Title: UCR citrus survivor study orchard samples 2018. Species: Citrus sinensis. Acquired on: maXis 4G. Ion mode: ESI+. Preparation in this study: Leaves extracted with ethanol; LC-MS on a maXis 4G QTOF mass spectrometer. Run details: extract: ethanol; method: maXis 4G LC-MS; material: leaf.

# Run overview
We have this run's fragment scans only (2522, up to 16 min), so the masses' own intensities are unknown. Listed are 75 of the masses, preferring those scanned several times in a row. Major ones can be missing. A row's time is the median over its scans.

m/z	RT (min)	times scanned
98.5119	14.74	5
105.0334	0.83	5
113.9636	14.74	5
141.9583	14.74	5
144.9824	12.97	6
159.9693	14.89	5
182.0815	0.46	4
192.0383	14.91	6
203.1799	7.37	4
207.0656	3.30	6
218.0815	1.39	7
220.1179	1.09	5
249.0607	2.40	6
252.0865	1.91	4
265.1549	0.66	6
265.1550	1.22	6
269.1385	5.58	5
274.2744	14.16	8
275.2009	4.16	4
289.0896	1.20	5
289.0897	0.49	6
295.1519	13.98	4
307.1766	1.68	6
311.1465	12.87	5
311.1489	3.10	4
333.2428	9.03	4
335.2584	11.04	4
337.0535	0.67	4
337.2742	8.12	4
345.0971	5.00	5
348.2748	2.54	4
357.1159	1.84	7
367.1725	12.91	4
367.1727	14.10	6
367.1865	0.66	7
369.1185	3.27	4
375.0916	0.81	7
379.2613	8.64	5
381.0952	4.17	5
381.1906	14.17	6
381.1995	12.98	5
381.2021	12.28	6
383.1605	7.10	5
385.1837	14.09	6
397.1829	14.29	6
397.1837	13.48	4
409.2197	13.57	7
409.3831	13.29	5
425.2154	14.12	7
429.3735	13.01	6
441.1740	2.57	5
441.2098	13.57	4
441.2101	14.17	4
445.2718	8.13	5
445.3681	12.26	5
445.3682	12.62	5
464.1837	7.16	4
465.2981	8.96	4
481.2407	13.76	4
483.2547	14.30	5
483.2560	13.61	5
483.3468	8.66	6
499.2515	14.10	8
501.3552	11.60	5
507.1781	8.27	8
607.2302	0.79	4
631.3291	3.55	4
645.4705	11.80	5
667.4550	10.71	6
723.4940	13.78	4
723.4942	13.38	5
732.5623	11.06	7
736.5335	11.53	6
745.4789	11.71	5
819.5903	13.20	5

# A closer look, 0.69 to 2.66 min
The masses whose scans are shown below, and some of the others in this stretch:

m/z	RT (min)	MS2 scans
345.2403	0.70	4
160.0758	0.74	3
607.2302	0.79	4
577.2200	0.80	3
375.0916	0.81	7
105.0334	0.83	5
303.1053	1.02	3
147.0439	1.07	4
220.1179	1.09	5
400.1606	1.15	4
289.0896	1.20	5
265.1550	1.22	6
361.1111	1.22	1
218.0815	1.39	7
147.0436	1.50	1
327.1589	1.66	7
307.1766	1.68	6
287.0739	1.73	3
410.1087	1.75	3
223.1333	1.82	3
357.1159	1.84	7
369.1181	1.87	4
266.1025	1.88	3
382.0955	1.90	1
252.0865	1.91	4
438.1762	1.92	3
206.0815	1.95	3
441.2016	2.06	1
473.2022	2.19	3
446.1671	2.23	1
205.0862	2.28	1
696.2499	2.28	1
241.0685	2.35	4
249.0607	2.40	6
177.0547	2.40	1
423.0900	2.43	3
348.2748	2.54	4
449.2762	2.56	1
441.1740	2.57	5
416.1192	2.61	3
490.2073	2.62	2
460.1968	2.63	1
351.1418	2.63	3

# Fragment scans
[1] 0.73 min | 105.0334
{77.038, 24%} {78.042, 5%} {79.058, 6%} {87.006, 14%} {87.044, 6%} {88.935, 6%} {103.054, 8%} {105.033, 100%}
Ion formula C7H5O+; adduct and structure open.

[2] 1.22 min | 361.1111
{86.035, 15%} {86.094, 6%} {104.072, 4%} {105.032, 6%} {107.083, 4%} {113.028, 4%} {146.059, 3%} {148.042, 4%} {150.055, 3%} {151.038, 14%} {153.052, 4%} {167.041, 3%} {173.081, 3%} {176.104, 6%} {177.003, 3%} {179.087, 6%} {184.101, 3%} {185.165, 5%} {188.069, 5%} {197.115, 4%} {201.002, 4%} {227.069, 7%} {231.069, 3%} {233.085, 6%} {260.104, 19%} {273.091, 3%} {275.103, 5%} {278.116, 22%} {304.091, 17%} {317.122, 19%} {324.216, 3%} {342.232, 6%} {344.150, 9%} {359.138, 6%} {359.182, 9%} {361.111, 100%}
Neutral losses: CO2 to 317.122. By mass alone: 173.081 C8H13O4+. Formula: undetermined. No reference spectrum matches.

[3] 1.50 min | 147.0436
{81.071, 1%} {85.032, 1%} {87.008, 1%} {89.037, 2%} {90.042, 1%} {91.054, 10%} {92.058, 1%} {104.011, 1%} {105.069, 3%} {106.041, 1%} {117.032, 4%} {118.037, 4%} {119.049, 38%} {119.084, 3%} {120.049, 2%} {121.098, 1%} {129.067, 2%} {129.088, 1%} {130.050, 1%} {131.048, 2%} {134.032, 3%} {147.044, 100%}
Ion formula C9H7O2+; adduct and structure open. This scan alone may not settle the call.
Peak formulas, by exact mass:
  91.054 = C7H7+ (loss of C2O2)
  119.049 = C8H7O+ (loss of CO)
  147.044 = precursor

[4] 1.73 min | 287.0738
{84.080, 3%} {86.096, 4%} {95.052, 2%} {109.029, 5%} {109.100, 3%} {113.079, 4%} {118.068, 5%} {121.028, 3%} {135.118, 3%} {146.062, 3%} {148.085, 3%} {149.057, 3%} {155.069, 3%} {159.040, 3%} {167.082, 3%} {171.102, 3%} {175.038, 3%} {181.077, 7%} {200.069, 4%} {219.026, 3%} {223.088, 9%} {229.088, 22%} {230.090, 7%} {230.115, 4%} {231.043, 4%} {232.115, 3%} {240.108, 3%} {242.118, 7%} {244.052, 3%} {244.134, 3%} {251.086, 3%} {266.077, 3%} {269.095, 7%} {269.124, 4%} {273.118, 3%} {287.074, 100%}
By mass alone: 167.082 C8H11N2O2+, 109.029 C6H5O2+, 86.096 C5H12N+. Formula: undetermined. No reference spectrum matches.

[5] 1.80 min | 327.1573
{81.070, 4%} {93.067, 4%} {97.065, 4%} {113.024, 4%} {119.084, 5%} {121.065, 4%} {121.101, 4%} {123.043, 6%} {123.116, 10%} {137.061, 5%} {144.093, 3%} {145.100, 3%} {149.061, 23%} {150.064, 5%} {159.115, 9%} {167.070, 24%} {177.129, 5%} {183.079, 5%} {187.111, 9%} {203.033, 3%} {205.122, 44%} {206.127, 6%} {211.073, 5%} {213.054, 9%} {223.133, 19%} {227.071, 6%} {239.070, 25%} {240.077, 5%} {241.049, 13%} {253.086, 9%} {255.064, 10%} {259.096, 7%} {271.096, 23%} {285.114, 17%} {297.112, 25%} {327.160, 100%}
Tentative composition C20H23O4+.
Peak formulas, by exact mass:
  81.070 = C6H9+
  97.065 = C6H9O+
  113.024 = C5H5O3+
  121.065 = C8H9O+
  121.101 = C9H13+
  123.043 = C7H7O2+
  149.061 = C9H9O2+
  167.070 = C9H11O3+
  187.111 = C13H15O+
  205.122 = C13H17O2+
  213.054 = C13H9O3+
  223.133 = C13H19O3+
  227.071 = C14H11O3+
  239.070 = C15H11O3+ (loss of C5H12O)
  241.049 = C14H9O4+ (loss of C6H14)
  253.086 = C16H13O3+ (loss of C4H10O)
  259.096 = C15H15O4+ (loss of C5H8)
  271.096 = C16H15O4+ (loss of C4H8)
  297.112 = C18H17O4+ (loss of C2H6)
  327.160 = precursor

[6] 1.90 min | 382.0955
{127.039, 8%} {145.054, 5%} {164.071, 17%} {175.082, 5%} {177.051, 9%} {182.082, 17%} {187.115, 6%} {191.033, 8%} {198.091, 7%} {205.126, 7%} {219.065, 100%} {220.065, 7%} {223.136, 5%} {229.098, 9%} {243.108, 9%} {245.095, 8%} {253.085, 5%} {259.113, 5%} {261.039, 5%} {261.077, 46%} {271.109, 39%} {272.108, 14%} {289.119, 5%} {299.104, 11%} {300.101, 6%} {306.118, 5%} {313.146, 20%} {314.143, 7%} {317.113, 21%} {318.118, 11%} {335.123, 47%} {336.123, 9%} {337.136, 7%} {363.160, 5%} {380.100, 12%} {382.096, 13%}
Tentative composition C17H20NO7S+. This scan alone may not settle the call.

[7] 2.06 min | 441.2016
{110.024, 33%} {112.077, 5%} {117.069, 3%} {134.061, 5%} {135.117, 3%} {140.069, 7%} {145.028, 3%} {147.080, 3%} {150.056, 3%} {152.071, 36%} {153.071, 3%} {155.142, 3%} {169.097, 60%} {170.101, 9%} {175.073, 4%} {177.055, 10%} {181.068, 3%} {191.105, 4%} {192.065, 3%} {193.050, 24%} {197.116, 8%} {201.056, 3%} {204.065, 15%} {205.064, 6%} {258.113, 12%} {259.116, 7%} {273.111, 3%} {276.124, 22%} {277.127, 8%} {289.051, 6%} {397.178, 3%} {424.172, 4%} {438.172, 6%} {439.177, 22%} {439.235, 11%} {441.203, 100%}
C24H29N2O6+; most likely C24H28N2O6 as [M+H]+. No structure assigned. This scan alone may not settle the call.
Peak formulas, by exact mass:
  110.024 = C5H4NO2+
  117.069 = C9H9+
  134.061 = C8H8NO+
  135.117 = C10H15+
  145.028 = C9H5O2+
  147.080 = C10H11O+
  152.071 = C8H10NO2+
  155.142 = C10H19O+
  169.097 = C8H13N2O2+
  177.055 = C10H9O3+
  192.065 = C10H10NO3+
  193.050 = C10H9O4+
  201.056 = C12H9O3+
  204.065 = C11H10NO3+
  205.064 = C15H9O+
  258.113 = C15H16NO3+
  276.124 = C15H18NO4+
  441.203 = precursor

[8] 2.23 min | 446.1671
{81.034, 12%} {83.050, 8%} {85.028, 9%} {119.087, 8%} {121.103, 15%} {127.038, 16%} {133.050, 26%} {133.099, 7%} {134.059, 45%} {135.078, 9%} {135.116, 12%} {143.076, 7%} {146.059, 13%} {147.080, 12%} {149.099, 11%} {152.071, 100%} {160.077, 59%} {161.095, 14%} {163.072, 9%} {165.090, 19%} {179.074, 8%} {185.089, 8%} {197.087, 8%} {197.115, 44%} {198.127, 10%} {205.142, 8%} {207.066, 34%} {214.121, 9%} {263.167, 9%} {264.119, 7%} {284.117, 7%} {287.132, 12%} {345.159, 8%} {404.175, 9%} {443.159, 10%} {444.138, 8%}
C19H28NO11+; most likely C19H27NO11 as [M+H]+. No structure assigned. This scan alone may not settle the call.
Peak formulas, by exact mass:
  81.034 = C5H5O+
  83.050 = C5H7O+
  85.028 = C4H5O2+
  127.038 = C6H7O3+
  133.050 = C5H9O4+
  135.116 = C10H15+
  147.080 = C10H11O+
  152.071 = C8H10NO2+
  160.077 = C10H10NO+
  161.095 = C11H13O+
  198.127 = C14H16N+
  207.066 = C11H11O4+

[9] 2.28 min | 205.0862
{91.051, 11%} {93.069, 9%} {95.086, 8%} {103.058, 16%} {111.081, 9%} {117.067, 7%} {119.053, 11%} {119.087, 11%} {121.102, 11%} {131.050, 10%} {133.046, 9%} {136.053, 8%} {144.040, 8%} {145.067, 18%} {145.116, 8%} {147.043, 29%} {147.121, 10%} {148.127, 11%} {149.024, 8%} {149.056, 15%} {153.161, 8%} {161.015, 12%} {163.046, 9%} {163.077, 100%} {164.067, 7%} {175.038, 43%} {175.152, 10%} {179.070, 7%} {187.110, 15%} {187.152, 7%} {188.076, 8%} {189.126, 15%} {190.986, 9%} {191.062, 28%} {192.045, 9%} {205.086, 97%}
Tentative composition C12H13O3+.

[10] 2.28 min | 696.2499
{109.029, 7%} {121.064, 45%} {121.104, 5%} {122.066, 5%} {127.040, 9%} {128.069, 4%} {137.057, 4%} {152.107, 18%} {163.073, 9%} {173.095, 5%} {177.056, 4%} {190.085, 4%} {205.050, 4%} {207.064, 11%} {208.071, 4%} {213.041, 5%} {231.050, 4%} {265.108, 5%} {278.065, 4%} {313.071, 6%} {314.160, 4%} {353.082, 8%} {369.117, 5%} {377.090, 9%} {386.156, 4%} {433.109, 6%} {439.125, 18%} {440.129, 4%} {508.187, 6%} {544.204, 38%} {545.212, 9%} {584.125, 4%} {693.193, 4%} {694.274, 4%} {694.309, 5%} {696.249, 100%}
Tentative composition C32H42NO16+.
Peak formulas, by exact mass:
  109.029 = C6H5O2+
  121.064 = C8H9O+
  152.107 = C9H14NO+
  177.056 = C10H9O3+
  205.050 = C11H9O4+
  213.041 = C12H7NO3+•
  231.050 = C9H11O7+
  278.065 = C13H12NO6+
  313.071 = C17H13O6+
  314.160 = C15H24NO6+
  353.082 = C23H13O4+
  369.117 = C17H21O9+
  377.090 = C21H15NO6+•
  439.125 = C20H23O11+
  508.187 = C17H34NO16+
  544.204 = C24H34NO13+
  545.212 = C24H35NO13+•
  584.125 = C24H26NO16+
  696.249 = precursor

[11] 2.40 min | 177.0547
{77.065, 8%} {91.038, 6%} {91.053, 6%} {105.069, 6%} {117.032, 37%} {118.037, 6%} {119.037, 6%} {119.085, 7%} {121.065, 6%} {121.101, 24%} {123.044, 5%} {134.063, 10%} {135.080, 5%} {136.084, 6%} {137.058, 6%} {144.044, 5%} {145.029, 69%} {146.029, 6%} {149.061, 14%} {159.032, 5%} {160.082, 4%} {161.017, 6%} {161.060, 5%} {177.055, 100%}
C10H9O3+; most likely C10H8O3 as [M+H]+. No structure assigned.

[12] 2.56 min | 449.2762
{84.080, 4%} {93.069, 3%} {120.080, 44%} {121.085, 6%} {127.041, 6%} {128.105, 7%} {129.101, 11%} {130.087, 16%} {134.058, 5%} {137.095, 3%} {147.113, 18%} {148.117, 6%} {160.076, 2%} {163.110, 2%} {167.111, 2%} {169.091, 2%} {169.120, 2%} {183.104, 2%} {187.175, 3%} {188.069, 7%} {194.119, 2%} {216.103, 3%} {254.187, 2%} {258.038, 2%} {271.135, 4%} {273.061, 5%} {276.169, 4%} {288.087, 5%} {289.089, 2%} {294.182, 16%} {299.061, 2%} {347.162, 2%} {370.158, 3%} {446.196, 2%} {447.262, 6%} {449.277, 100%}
Tentative composition C23H37N4O5+.
Peak formulas, by exact mass:
  84.080 = C5H10N+
  93.069 = C7H9+
  120.080 = C8H10N+
  127.041 = C9H5N+•
  130.087 = C6H12NO2+
  147.113 = C6H15N2O2+
  160.076 = C10H10NO+
  188.069 = C9H8N4O+•
  254.187 = C13H24N3O2+
  294.182 = C15H24N3O3+
  347.162 = C18H23N2O5+
  449.277 = precursor

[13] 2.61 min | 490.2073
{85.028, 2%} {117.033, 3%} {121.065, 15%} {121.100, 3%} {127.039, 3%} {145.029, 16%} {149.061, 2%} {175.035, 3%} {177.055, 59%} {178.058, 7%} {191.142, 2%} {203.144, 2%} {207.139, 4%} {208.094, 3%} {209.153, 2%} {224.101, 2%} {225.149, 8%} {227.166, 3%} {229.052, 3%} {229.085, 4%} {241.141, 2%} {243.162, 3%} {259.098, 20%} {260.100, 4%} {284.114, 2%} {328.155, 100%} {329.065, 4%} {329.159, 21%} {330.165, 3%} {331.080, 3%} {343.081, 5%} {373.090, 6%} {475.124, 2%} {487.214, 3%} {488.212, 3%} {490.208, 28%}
C25H32NO9+; most likely C25H31NO9 as [M+H]+. No structure assigned.
Peak formulas, by exact mass:
  121.065 = C8H9O+
  145.029 = C9H5O2+
  177.055 = C10H9O3+
  225.149 = C13H21O3+
  259.098 = C18H13NO+•
  328.155 = C19H22NO4+
  329.065 = C17H13O7+
  343.081 = C18H15O7+
  373.090 = C19H17O8+
  490.208 = precursor

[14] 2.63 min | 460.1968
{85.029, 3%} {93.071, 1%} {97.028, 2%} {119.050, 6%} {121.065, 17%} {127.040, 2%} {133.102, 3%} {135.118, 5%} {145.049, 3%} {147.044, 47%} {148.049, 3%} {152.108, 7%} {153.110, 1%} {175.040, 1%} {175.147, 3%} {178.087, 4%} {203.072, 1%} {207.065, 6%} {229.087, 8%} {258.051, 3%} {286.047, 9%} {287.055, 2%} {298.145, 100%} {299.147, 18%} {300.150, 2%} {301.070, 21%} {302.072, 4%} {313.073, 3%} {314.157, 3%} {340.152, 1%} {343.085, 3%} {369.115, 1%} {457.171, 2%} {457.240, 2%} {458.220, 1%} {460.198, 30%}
C24H30NO8+; most likely C24H29NO8 as [M+H]+. No structure assigned.
Peak formulas, by exact mass:
  119.050 = C8H7O+
  121.065 = C8H9O+
  135.118 = C10H15+
  147.044 = C9H7O2+
  152.108 = C9H14NO+
  178.087 = C10H12NO2+
  207.065 = C11H11O4+
  298.145 = C18H20NO3+
  301.070 = C16H13O6+
  460.198 = precursor
Candidates for C24H29NO8 [M+H]+, with the chance of each:
  CN(CCc1ccc(OC2OC(CO)C(O)C(O)C2O)cc1)C(=O)C=Cc1ccc(O)cc1 (in silico): 0.19
  something else: 0.81

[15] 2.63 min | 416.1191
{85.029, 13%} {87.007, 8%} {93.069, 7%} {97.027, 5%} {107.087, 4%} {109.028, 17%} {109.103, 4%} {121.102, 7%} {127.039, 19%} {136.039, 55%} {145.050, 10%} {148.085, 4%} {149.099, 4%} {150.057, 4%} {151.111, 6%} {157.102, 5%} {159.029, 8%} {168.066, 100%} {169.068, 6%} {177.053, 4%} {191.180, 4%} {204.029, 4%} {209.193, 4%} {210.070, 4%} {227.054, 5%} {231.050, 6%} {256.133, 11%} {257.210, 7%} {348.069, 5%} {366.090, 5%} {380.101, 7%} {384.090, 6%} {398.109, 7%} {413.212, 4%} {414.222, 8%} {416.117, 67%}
Ion formula C17H22NO11+; adduct and structure open.
Peak formulas, by exact mass:
  85.029 = C4H5O2+
  87.007 = C3H3O3+
  93.069 = C7H9+
  109.028 = C6H5O2+
  121.102 = C9H13+
  127.039 = C6H7O3+
  136.039 = C7H6NO2+
  145.050 = C6H9O4+
  151.111 = C10H15O+
  159.029 = C6H7O5+
  168.066 = C8H10NO3+
  204.029 = C10H6NO4+
  231.050 = C9H11O7+
  398.109 = C17H20NO10+ (loss of H2O)
  416.117 = precursor

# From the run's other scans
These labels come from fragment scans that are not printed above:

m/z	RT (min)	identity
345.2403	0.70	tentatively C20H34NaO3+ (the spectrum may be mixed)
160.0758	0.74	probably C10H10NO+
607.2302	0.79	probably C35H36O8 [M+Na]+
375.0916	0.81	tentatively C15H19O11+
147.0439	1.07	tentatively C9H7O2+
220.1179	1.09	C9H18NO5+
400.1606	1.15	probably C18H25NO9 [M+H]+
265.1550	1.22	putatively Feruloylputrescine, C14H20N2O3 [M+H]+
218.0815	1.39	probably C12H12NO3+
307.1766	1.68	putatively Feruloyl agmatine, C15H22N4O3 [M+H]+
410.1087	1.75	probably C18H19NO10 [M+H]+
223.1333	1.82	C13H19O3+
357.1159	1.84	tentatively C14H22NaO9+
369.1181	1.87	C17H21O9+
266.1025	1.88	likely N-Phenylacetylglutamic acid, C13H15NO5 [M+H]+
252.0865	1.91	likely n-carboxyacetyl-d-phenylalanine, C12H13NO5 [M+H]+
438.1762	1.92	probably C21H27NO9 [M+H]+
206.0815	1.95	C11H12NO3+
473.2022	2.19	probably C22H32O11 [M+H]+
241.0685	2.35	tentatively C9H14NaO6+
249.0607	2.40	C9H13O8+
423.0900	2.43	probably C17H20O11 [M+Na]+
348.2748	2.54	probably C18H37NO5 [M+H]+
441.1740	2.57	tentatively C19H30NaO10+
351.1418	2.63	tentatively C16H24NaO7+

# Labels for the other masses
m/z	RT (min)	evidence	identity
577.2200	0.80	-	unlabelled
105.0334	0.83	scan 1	probably C7H5O+
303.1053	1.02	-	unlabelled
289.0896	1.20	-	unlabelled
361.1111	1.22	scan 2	unlabelled
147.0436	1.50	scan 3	probably C9H7O2+
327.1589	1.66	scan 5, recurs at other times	tentatively C20H23O4+ (perhaps background, or a peak's tail)
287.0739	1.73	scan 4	unlabelled
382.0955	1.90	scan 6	tentatively C17H20NO7S+
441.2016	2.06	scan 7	probably C24H28N2O6 [M+H]+
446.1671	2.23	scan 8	probably C19H27NO11 [M+H]+
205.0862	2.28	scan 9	tentatively C12H13O3+
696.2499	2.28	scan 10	tentatively C32H42NO16+
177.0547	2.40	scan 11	probably C10H8O3 [M+H]+
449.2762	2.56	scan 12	tentatively C23H37N4O5+
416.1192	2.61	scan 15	C17H22NO11+
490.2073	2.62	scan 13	probably C25H31NO9 [M+H]+
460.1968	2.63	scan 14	probably C24H29NO8 [M+H]+